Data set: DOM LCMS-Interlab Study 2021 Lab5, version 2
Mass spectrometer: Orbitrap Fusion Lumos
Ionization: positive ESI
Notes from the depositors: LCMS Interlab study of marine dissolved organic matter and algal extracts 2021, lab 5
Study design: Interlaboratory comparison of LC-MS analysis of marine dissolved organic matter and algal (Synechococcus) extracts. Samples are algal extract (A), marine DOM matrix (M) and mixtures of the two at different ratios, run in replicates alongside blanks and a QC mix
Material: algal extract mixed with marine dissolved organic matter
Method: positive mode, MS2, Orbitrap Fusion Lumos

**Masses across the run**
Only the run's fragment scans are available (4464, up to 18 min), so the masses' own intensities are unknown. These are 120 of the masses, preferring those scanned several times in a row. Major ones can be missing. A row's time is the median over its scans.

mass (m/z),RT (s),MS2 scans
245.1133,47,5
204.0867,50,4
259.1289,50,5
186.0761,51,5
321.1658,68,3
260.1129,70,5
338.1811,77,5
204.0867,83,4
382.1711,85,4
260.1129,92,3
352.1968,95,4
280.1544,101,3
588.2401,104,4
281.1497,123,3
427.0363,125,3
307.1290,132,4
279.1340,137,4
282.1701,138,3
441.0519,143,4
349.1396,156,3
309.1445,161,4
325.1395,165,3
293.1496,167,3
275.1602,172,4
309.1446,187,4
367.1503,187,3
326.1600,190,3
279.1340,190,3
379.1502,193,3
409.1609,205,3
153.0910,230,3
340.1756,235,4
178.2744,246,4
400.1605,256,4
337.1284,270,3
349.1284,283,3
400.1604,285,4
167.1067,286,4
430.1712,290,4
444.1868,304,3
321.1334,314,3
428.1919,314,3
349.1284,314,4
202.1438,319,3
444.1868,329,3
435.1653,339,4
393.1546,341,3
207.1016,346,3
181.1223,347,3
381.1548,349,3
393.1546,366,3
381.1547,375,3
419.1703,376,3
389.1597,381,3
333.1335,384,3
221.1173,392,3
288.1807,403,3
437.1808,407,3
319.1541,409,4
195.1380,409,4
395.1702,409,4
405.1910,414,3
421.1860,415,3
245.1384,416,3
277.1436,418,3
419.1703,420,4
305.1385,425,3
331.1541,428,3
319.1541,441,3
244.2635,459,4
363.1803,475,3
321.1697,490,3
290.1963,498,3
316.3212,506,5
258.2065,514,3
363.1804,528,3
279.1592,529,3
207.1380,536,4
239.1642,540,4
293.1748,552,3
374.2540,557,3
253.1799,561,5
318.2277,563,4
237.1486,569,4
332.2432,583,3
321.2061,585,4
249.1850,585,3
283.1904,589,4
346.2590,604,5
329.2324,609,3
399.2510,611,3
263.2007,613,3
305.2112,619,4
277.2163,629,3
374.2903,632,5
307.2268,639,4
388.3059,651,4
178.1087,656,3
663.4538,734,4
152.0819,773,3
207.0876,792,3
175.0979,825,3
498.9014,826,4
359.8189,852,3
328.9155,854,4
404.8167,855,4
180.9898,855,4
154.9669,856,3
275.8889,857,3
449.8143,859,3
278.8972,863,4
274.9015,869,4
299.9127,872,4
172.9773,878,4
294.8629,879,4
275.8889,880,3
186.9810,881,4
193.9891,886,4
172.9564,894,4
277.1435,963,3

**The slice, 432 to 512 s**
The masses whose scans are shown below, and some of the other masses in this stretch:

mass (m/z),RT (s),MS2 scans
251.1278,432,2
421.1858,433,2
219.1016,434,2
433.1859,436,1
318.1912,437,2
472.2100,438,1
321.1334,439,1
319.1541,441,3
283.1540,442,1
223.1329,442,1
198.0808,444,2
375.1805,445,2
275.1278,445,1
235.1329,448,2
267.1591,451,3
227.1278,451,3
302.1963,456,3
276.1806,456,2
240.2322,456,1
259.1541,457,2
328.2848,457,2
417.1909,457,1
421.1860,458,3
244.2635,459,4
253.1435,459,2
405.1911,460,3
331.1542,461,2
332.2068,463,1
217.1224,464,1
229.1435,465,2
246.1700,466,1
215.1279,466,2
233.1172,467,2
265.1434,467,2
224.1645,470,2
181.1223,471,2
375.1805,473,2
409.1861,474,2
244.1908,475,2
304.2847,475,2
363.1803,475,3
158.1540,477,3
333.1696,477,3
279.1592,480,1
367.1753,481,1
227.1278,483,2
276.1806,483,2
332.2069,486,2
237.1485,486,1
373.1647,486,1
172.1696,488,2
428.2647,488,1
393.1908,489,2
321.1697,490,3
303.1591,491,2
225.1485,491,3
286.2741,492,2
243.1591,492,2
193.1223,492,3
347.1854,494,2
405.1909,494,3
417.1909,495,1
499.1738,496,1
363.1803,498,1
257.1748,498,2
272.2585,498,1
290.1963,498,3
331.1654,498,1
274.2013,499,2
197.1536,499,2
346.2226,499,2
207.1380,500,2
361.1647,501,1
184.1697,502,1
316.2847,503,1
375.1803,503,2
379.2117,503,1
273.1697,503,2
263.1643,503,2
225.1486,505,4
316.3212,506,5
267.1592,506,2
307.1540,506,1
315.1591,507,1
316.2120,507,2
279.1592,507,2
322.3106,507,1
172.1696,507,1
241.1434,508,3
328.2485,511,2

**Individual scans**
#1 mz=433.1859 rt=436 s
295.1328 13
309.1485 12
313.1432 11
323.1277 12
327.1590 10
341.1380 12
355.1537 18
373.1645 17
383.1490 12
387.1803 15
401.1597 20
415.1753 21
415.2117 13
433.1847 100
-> C23H29O8+; most likely C23H28O8 as [M+H]+. No structure assigned.
Fragment ions:
- 433.1847: C23H29O8+ (precursor)
- 415.1753: C23H27O7+ loss of H2O
- 401.1597: C22H25O7+ loss of CH4O
- 387.1803: C22H27O6+ loss of CH2O2
- 383.1490: C22H23O6+
- 373.1645: C21H25O6+ loss of C2H4O2
- 355.1537: C21H23O5+ loss of C2H6O3
- 341.1380: C20H21O5+ loss of C3H8O3
- 327.1590: C20H23O4+
- 323.1277: C20H19O4+
- 313.1432: C19H21O4+
- 309.1485: C20H21O3+
- 295.1328: C19H19O3+

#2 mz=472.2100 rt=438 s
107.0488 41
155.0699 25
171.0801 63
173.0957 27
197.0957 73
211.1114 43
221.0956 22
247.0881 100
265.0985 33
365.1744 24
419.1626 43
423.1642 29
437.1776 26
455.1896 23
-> The ion is C23H35ClNO7+.
Fragment ions:
- 419.1626: C23H28ClO5+ loss of 2 H2O + NH3
- 365.1744: C20H28ClNO3+•
- 265.0985: C15H18ClO2+
- 247.0881: C15H16ClO+
- 221.0956: C16H13O+
- 211.1114: C15H15O+
- 197.0957: C14H13O+
- 173.0957: C12H13O+
- 171.0801: C12H11O+
- 155.0699: C8H11O3+
- 107.0488: C7H7O+

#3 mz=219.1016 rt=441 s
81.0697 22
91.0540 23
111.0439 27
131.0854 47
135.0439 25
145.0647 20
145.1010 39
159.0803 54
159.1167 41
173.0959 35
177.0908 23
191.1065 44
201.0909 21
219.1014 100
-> Level 3: related to the [M+H-H2O]+ ion of Psilostachyin B, C=C1C(=O)OC2C1CCC(C)=C1CCC(=O)OC12C, with -C2H2 (-26.0157 Da). Ion formula C13H15O3+. The link is tentative.
Fragment ions:
- 219.1014: C13H15O3+ (precursor)
- 201.0909: C13H13O2+ loss of H2O
- 191.1065: C12H15O2+ loss of CO
- 177.0908: C11H13O2+ loss of C2H2O
- 173.0959: C12H13O+ loss of CH2O2
- 159.0803: C11H11O+ loss of C2H4O2
- 145.1010: C11H13+ loss of C2H2O3
- 135.0439: C8H7O2+ loss of C5H8O
- 131.0854: C10H11+ loss of C3H4O3
- 91.0540: C7H7+
- 81.0697: C6H9+

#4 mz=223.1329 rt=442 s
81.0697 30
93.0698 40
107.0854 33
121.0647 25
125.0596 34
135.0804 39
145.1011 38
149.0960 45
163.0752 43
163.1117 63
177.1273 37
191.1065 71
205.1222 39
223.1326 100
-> Level 3: related to the [M+H]+ ion of parthenolide, C=C1C(=O)OC2C1CCC(C)=CCCC1(C)OC21, with -C2H2 (-26.0157 Da). So [M+H]+ of C13H18O3. The scaffold is a hypothesis.
Fragment ions:
- 223.1326: C13H19O3+ (precursor)
- 205.1222: C13H17O2+ loss of H2O
- 191.1065: C12H15O2+ loss of CH4O
- 177.1273: C12H17O+ loss of CH2O2
- 163.1117: C11H15O+ loss of C2H4O2
- 163.0752: C10H11O2+ loss of C3H8O
- 149.0960: C10H13O+ loss of C3H6O2
- 145.1011: C11H13+ loss of C2H6O3
- 135.0804: C9H11O+ loss of C4H8O2
- 125.0596: C7H9O2+ loss of C6H10O
- 121.0647: C8H9O+
- 107.0854: C8H11+
- 93.0698: C7H9+
- 81.0697: C6H9+

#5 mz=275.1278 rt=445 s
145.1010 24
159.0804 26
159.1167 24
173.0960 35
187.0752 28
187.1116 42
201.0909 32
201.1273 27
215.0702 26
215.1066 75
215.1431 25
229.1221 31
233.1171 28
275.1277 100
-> The ion is C16H19O4+.
Fragment ions:
- 275.1277: C16H19O4+ (precursor)
- 233.1171: C14H17O3+ loss of C2H2O
- 229.1221: C15H17O2+ loss of CH2O2
- 215.1066: C14H15O2+ loss of C2H4O2
- 215.0702: C13H11O3+ loss of C3H8O
- 201.1273: C14H17O+ loss of C2H2O3
- 201.0909: C13H13O2+ loss of C3H6O2
- 187.1116: C13H15O+ loss of C3H4O3
- 187.0752: C12H11O2+ loss of C4H8O2
- 173.0960: C12H13O+
- 159.1167: C12H15+
- 159.0804: C11H11O+
- 145.1010: C11H13+

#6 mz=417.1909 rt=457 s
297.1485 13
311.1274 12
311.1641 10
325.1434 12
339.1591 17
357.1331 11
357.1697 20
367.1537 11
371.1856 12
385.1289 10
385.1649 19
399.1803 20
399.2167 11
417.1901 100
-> C23H29O7+; most likely C23H28O7 as [M+H]+. No structure assigned.
Fragment ions:
- 417.1901: C23H29O7+ (precursor)
- 399.1803: C23H27O6+ loss of H2O
- 385.1649: C22H25O6+ loss of CH4O
- 371.1856: C22H27O5+ loss of CH2O2
- 367.1537: C22H23O5+
- 357.1697: C21H25O5+ loss of C2H4O2
- 357.1331: C20H21O6+ loss of C3H8O
- 339.1591: C21H23O4+ loss of C2H6O3
- 325.1434: C20H21O4+ loss of C3H8O3
- 311.1641: C20H23O3+
- 311.1274: C19H19O4+
- 297.1485: C19H21O3+

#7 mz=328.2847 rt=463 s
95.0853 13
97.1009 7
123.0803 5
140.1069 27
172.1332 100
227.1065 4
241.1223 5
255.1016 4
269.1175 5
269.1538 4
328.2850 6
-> The ion is C19H38NO3+.
Fragment ions:
- 328.2850: C19H38NO3+ (precursor)
- 172.1332: C9H18NO2+
- 140.1069: C8H14NO+
- 123.0803: C8H11O+
- 97.1009: C7H13+
- 95.0853: C7H11+

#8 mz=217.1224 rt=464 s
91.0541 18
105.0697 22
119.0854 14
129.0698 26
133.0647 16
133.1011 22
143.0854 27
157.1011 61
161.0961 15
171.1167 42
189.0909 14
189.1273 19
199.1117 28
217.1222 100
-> The ion is C14H17O2+.
Fragment ions:
- 217.1222: C14H17O2+ (precursor)
- 199.1117: C14H15O+ loss of H2O
- 189.1273: C13H17O+ loss of CO
- 189.0909: C12H13O2+ loss of C2H4
- 171.1167: C13H15+ loss of CH2O2
- 161.0961: C11H13O+ loss of C3H4O
- 157.1011: C12H13+ loss of C2H4O2
- 143.0854: C11H11+ loss of C3H6O2
- 133.1011: C10H13+ loss of C4H4O2
- 133.0647: C9H9O+ loss of C5H8O
- 129.0698: C10H9+ loss of C4H8O2
- 119.0854: C9H11+ loss of C5H6O2
- 105.0697: C8H9+
- 91.0541: C7H7+

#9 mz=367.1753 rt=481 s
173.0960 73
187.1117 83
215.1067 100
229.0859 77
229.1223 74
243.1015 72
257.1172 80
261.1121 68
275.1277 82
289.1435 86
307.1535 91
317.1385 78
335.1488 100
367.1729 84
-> C19H27O7+; most likely C19H26O7 as [M+H]+. No structure assigned.
Fragment ions:
- 367.1729: C19H27O7+ (precursor)
- 335.1488: C18H23O6+ loss of CH4O
- 317.1385: C18H21O5+
- 307.1535: C17H23O5+ loss of C2H4O2
- 289.1435: C17H21O4+ loss of C2H6O3
- 275.1277: C16H19O4+ loss of C3H8O3
- 261.1121: C15H17O4+
- 257.1172: C16H17O3+
- 229.1223: C15H17O2+
- 215.1067: C14H15O2+
- 187.1117: C13H15O+
- 173.0960: C12H13O+

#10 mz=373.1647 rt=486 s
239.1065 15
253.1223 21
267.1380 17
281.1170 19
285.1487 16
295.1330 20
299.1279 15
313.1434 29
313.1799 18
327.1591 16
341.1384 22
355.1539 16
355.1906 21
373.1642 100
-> The ion is C21H25O6+.
Fragment ions:
- 373.1642: C21H25O6+ (precursor)
- 355.1539: C21H23O5+ loss of H2O
- 341.1384: C20H21O5+ loss of CH4O
- 327.1591: C20H23O4+ loss of CH2O2
- 313.1434: C19H21O4+ loss of C2H4O2
- 299.1279: C18H19O4+ loss of C3H6O2
- 295.1330: C19H19O3+ loss of C2H6O3
- 285.1487: C18H21O3+ loss of C3H4O3
- 281.1170: C18H17O3+ loss of C3H8O3
- 267.1380: C18H19O2+
- 253.1223: C17H17O2+
- 239.1065: C16H15O2+

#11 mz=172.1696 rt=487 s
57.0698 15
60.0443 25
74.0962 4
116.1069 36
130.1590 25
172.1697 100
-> [M+H]+ of C10H21NO, probably N,N-Dibutylacetamide, CCCCN(CCCC)C(C)=O.
Structure candidates for C10H21NO [M+H]+, most likely first:
- 0.71 N,N-Dibutylacetamide, CCCCN(CCCC)C(C)=O
- 0.29 other
Fragment ions:
- 172.1697: C10H22NO+ (precursor)
- 130.1590: C8H20N+ loss of C2H2O
- 116.1069: C6H14NO+ from *N(CCCC)C(C)=O
- 74.0962: C4H12N+ loss of C6H10O
- 60.0443: C2H6NO+
- 57.0698: C4H9+ from *CCCC

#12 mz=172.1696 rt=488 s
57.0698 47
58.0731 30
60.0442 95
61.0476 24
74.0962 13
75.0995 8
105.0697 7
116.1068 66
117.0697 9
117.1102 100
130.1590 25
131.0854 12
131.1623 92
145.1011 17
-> C10H22NO+; most likely C10H21NO as [M+H]+. No structure assigned. Some main peaks are unassigned, so the spectrum may be mixed.

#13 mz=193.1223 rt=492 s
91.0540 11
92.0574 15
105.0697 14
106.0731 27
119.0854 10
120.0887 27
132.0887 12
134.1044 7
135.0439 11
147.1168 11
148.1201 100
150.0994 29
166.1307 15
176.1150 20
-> Ion formula probably C12H17O2+. Some main peaks are unassigned, so the spectrum may be mixed.

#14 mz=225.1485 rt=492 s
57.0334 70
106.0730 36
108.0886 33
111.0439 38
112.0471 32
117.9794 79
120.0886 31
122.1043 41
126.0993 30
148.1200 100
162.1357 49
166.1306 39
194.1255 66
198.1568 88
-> C13H21O3+; most likely C13H20O3 as [M+H]+. No structure assigned. Some main peaks are unassigned, so the spectrum may be mixed.

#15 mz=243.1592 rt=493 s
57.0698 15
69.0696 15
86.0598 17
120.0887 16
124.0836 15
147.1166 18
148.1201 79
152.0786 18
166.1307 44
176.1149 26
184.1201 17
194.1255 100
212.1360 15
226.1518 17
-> Ion formula probably C13H23O4+. This ion alone may not settle the call. Some main peaks are unassigned, so the spectrum may be mixed.

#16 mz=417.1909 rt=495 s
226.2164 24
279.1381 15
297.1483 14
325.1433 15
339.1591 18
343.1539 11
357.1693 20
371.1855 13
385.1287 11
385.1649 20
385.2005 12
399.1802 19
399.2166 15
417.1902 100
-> C23H29O7+; most likely C23H28O7 as [M+H]+. No structure assigned.
Fragment ions:
- 417.1902: C23H29O7+ (precursor)
- 399.1802: C23H27O6+ loss of H2O
- 385.1649: C22H25O6+ loss of CH4O
- 371.1855: C22H27O5+ loss of CH2O2
- 357.1693: C21H25O5+ loss of C2H4O2
- 343.1539: C20H23O5+ loss of C3H6O2
- 339.1591: C21H23O4+ loss of C2H6O3
- 325.1433: C20H21O4+ loss of C3H8O3
- 297.1483: C19H21O3+
- 279.1381: C19H19O2+

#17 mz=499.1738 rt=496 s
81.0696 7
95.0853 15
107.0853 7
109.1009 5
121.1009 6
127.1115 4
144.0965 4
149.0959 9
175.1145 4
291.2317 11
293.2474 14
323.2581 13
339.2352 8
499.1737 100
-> Fragments with one fitting formula: 149.0959 C10H13O+, 127.1115 C8H15O+, 121.1009 C9H13+, 109.1009 C8H13+, 107.0853 C8H11+, 95.0853 C7H11+, 81.0696 C6H9+.

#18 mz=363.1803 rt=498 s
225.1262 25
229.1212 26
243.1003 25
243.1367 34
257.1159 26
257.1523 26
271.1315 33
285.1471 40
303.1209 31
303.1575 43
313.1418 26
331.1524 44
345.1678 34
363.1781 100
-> C20H27O6+; most likely C20H26O6 as [M+H]+. No structure assigned.
Fragment ions:
- 363.1781: C20H27O6+ (precursor)
- 285.1471: C18H21O3+ loss of C2H6O3
- 271.1315: C17H19O3+ loss of C3H8O3
- 257.1523: C17H21O2+
- 257.1159: C16H17O3+
- 243.1367: C16H19O2+
- 243.1003: C15H15O3+
- 229.1212: C15H17O2+
- 225.1262: C16H17O+

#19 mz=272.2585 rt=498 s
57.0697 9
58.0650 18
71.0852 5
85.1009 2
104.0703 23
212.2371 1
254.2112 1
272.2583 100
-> [M+H]+ of C16H33NO2; probably 2-(Dodecyldimethylammonio)acetate, CCCCCCCCCCCC[N+](C)(C)CC(=O)[O-] or a near isomer. Class: Carboxylic acids and derivatives.
Fragment ions:
- 272.2583: C16H34NO2+ (precursor)
- 212.2371: C14H30N+ loss of C2H4O2
- 104.0703: C4H10NO2+
- 85.1009: C6H13+
- 71.0852: C5H11+
- 58.0650: C3H8N+
- 57.0697: C4H9+

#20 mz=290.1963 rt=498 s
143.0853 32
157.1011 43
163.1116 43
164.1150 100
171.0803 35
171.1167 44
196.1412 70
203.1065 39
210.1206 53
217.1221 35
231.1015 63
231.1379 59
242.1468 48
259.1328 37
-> The ion is C14H28NO5+. A better scan would help confirm this. Some main peaks are unassigned, so the spectrum may be mixed.

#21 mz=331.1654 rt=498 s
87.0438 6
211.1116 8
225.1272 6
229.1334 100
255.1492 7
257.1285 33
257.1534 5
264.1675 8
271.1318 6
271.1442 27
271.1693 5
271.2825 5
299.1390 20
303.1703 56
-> C18H23N2O4+; most likely C18H22N2O4 as [M+H]+. No structure assigned.
Fragment ions:
- 303.1703: C17H23N2O3+ loss of CO
- 299.1390: C17H19N2O3+ loss of CH4O
- 271.1442: C16H19N2O2+ loss of C2H4O2
- 271.1318: C17H19O3+ loss of CH4N2O
- 257.1534: C17H21O2+ loss of CH2N2O2
- 257.1285: C15H17N2O2+ loss of C3H6O2
- 255.1492: C16H19N2O+ loss of C2H4O3
- 229.1334: C14H17N2O+
- 225.1272: C16H17O+
- 211.1116: C15H15O+
- 87.0438: C4H7O2+

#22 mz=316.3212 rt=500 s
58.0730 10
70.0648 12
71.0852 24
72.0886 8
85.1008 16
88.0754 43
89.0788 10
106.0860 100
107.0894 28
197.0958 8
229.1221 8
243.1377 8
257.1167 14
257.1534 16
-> Ion formula probably C19H42NO2+.
Fragment ions:
- 85.1008: C6H13+
- 71.0852: C5H11+

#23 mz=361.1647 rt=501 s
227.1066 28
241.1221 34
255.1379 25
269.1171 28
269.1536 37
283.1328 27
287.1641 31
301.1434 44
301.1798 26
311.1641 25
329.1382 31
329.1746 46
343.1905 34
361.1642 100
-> The ion is C20H25O6+.
Fragment ions:
- 361.1642: C20H25O6+ (precursor)
- 329.1382: C19H21O5+ loss of CH4O
- 301.1434: C18H21O4+ loss of C2H4O2
- 287.1641: C18H23O3+ loss of C2H2O3
- 283.1328: C18H19O3+ loss of C2H6O3
- 269.1536: C18H21O2+ loss of C2H4O4
- 269.1171: C17H17O3+ loss of C3H8O3
- 255.1379: C17H19O2+
- 241.1221: C16H17O2+
- 227.1066: C15H15O2+

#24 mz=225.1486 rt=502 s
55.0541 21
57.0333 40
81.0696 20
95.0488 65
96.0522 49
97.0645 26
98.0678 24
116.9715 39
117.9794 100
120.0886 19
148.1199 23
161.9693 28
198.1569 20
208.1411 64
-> C13H21O3+; most likely C13H20O3 as [M+H]+. No structure assigned. Some main peaks are unassigned, so the spectrum may be mixed.

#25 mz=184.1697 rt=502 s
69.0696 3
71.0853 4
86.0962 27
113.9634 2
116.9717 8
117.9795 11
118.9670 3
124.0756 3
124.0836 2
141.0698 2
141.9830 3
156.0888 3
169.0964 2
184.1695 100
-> C11H22NO+; most likely C11H21NO as [M+H]+. No structure assigned.
Fragment ions:
- 184.1695: C11H22NO+ (precursor)
- 86.0962: C5H12N+ loss of C6H10O
- 71.0853: C5H11+
- 69.0696: C5H9+

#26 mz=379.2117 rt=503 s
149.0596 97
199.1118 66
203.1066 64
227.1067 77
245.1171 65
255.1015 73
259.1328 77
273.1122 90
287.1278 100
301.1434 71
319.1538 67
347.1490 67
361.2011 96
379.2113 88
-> C21H31O6+; most likely C21H30O6 as [M+H]+. No structure assigned.
Fragment ions:
- 379.2113: C21H31O6+ (precursor)
- 361.2011: C21H29O5+ loss of H2O
- 319.1538: C18H23O5+ loss of C3H8O
- 301.1434: C18H21O4+
- 259.1328: C16H19O3+
- 245.1171: C15H17O3+
- 203.1066: C13H15O2+
- 199.1118: C14H15O+
- 149.0596: C9H9O2+

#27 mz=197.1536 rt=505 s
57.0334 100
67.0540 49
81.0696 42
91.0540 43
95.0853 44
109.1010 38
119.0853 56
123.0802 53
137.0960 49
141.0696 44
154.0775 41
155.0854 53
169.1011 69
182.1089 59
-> The ion is C12H21O2+.
Fragment ions:
- 137.0960: C9H13O+ loss of C3H8O
- 123.0802: C8H11O+ loss of C4H10O
- 119.0853: C9H11+
- 109.1010: C8H13+ loss of C4H8O2
- 95.0853: C7H11+
- 91.0540: C7H7+
- 81.0696: C6H9+
- 67.0540: C5H7+
- 57.0334: C3H5O+

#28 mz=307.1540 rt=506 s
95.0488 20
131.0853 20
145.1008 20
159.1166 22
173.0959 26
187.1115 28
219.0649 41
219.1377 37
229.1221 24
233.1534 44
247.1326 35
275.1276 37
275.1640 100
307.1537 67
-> C17H23O5+; most likely C17H22O5 as [M+H]+. No structure assigned.
Fragment ions:
- 307.1537: C17H23O5+ (precursor)
- 275.1276: C16H19O4+ loss of CH4O
- 247.1326: C15H19O3+ loss of C2H4O2
- 233.1534: C15H21O2+ loss of C2H2O3
- 229.1221: C15H17O2+ loss of C2H6O3
- 219.1377: C14H19O2+ loss of C3H4O3
- 219.0649: C12H11O4+ loss of C5H12O
- 187.1115: C13H15O+
- 173.0959: C12H13O+
- 159.1166: C12H15+
- 145.1008: C11H13+
- 131.0853: C10H11+
- 95.0488: C6H7O+

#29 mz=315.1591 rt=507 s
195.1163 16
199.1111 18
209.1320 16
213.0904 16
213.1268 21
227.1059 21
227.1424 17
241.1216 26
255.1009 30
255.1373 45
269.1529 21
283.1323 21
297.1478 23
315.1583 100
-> The ion is C19H23O4+.
Fragment ions:
- 315.1583: C19H23O4+ (precursor)
- 297.1478: C19H21O3+ loss of H2O
- 283.1323: C18H19O3+ loss of CH4O
- 269.1529: C18H21O2+ loss of CH2O2
- 255.1373: C17H19O2+ loss of C2H4O2
- 255.1009: C16H15O3+ loss of C3H8O
- 241.1216: C16H17O2+ loss of C3H6O2
- 227.1424: C16H19O+ loss of C3H4O3
- 227.1059: C15H15O2+ loss of C4H8O2
- 213.1268: C15H17O+
- 213.0904: C14H13O2+
- 209.1320: C16H17+
- 199.1111: C14H15O+
- 195.1163: C15H15+

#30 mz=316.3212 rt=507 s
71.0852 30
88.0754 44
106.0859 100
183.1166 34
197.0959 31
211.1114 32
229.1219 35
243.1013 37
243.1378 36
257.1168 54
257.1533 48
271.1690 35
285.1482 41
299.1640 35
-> Ion formula probably C19H42NO2+. Some main peaks are unassigned, so the spectrum may be mixed.

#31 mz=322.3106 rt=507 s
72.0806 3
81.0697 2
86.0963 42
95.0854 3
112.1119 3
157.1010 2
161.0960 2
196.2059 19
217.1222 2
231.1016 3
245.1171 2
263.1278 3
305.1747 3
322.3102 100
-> Ion formula probably C21H40NO+.
Fragment ions:
- 322.3102: C21H40NO+ (precursor)
- 196.2059: C13H26N+
- 112.1119: C7H14N+
- 95.0854: C7H11+
- 86.0963: C5H12N+
- 81.0697: C6H9+
- 72.0806: C4H10N+

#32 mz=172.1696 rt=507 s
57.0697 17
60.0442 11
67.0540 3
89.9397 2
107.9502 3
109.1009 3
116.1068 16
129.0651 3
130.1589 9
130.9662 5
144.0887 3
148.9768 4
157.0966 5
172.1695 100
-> C10H22NO+; most likely C10H21NO as [M+H]+. No structure assigned. Class: Carboxylic acids and derivatives.
Structure candidates for C10H21NO [M+H]+, most likely first:
- 0.41 N,N-Dibutylacetamide, CCCCN(CCCC)C(C)=O
- 0.59 other
Fragment ions:
- 172.1695: C10H22NO+ (precursor)
- 130.1589: C8H20N+ loss of C2H2O
- 116.1068: C6H14NO+ loss of C4H8
- 109.1009: C8H13+
- 67.0540: C5H7+
- 60.0442: C2H6NO+
- 57.0697: C4H9+

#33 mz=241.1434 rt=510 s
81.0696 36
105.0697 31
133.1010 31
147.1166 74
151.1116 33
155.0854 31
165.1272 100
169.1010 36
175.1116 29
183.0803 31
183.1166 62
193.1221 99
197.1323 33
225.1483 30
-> C13H21O4+; most likely C13H20O4 as [M+H]+. No structure assigned.
Structure candidates for C13H20O4 [M+H]+, most likely first:
- 0.13 hydroxymethyl 2-(3-oxo-2-pent-2-enylcyclopentyl)acetate, CCC=CCC1C(=O)CCC1CC(=O)OCO
- 0.87 other
Fragment ions:
- 193.1221: C12H17O2+ loss of CH4O2
- 175.1116: C12H15O+
- 169.1010: C13H13+
- 165.1272: C11H17O+ loss of C2H4O3
- 155.0854: C12H11+
- 151.1116: C10H15O+ loss of C3H6O3
- 147.1166: C11H15+ loss of C2H6O4
- 133.1010: C10H13+
- 105.0697: C8H9+
- 81.0696: C6H9+

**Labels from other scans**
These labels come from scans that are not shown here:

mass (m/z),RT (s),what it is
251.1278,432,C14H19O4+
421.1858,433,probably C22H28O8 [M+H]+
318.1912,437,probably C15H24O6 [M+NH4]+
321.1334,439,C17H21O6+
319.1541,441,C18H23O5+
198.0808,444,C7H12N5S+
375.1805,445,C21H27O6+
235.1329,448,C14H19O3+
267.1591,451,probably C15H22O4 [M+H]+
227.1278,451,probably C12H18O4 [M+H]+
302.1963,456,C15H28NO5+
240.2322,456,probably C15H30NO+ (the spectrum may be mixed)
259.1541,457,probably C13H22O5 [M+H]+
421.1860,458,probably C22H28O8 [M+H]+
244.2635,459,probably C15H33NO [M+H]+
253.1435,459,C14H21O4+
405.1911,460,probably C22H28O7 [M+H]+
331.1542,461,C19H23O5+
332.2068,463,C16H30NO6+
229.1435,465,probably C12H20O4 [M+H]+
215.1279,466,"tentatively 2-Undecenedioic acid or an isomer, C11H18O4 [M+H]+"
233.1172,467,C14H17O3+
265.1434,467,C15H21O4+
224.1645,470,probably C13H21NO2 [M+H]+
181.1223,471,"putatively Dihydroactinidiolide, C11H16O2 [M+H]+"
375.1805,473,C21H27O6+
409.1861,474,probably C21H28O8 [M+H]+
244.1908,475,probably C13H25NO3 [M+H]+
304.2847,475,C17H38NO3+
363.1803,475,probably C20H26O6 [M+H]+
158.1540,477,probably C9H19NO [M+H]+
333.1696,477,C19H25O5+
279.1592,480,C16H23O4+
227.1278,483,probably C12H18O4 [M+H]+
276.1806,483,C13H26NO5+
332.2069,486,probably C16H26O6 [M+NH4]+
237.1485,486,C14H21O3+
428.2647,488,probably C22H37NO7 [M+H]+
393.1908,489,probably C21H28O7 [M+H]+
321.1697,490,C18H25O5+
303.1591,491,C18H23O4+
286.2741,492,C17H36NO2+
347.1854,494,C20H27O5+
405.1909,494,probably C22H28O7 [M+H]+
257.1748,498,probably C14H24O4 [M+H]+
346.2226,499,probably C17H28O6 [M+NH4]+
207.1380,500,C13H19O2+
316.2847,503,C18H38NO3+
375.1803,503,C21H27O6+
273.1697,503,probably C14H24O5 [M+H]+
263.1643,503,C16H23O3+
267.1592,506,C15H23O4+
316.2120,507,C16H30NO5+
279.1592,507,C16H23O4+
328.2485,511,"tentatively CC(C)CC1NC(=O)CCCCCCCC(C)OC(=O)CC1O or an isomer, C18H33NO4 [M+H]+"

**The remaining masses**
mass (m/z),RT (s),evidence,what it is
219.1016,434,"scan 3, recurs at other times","C13H15O3+ (perhaps background, or a peak's tail)"
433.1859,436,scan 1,probably C23H28O8 [M+H]+
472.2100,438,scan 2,C23H35ClNO7+
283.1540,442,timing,probably [M+H-H2O]+ of the molecule that gives 318.1912 (C15H24O6)
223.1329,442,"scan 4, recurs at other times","probably C13H18O3 [M+H]+ (perhaps background, or a peak's tail)"
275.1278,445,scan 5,C16H19O4+
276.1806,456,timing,probably [M+NH4]+ of the molecule that gives 259.1541 (C13H22O5)
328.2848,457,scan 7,C19H38NO3+
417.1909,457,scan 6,probably C23H28O7 [M+H]+
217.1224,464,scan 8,C14H17O2+
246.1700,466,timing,probably [M+NH4]+ of the molecule that gives 229.1435 (C12H20O4)
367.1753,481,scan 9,probably C19H26O7 [M+H]+
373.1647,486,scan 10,C21H25O6+
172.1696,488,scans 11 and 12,"likely N,N-Dibutylacetamide, C10H21NO [M+H]+, usually a lab contaminant"
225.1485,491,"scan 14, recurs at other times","probably C13H20O3 [M+H]+ (the spectrum may be mixed) (perhaps background, or a peak's tail)"
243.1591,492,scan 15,tentatively C13H23O4+ (the spectrum may be mixed)
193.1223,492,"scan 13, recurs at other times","tentatively C12H17O2+ (the spectrum may be mixed) (perhaps background, or a peak's tail)"
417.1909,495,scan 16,probably C23H28O7 [M+H]+
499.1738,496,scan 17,not assigned
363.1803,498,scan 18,probably C20H26O6 [M+H]+
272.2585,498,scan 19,"likely 2-(Dodecyldimethylammonio)acetate or an isomer, C16H33NO2 [M+H]+, usually a lab contaminant"
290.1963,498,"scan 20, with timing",probably [M+NH4]+ of the molecule that gives 273.1697 (C14H24O5)
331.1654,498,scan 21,probably C18H22N2O4 [M+H]+
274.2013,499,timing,probably [M+NH4]+ of the molecule that gives 257.1748 (C14H24O4)
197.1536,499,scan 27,C12H21O2+
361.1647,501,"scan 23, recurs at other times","C20H25O6+ (perhaps background, or a peak's tail)"
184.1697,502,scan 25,probably C11H21NO [M+H]+
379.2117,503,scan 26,probably C21H30O6 [M+H]+
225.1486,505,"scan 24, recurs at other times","probably C13H20O3 [M+H]+ (the spectrum may be mixed) (perhaps background, or a peak's tail)"
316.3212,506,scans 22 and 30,tentatively C19H42NO2+
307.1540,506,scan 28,probably C17H22O5 [M+H]+
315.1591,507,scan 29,C19H23O4+
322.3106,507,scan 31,tentatively C21H40NO+
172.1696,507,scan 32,probably C10H21NO [M+H]+
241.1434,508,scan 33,probably C13H20O4 [M+H]+

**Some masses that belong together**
- At 437 s, 2 masses probably come from one molecule, C15H24O6: 318.1912 [M+NH4]+ and 283.1540 [M+H-H2O]+.
- At 457 s, 2 masses probably come from one molecule, C13H22O5: 259.1541 [M+H]+ and 276.1806 [M+NH4]+.
- At 465 s, 2 masses probably come from one molecule, C12H20O4: 229.1435 [M+H]+ and 246.1700 [M+NH4]+.
- At 498 s, 2 masses probably come from one molecule, C14H24O4: 257.1748 [M+H]+ and 274.2013 [M+NH4]+.
- At 503 s, 2 masses probably come from one molecule, C14H24O5: 273.1697 [M+H]+ and 290.1963 [M+NH4]+.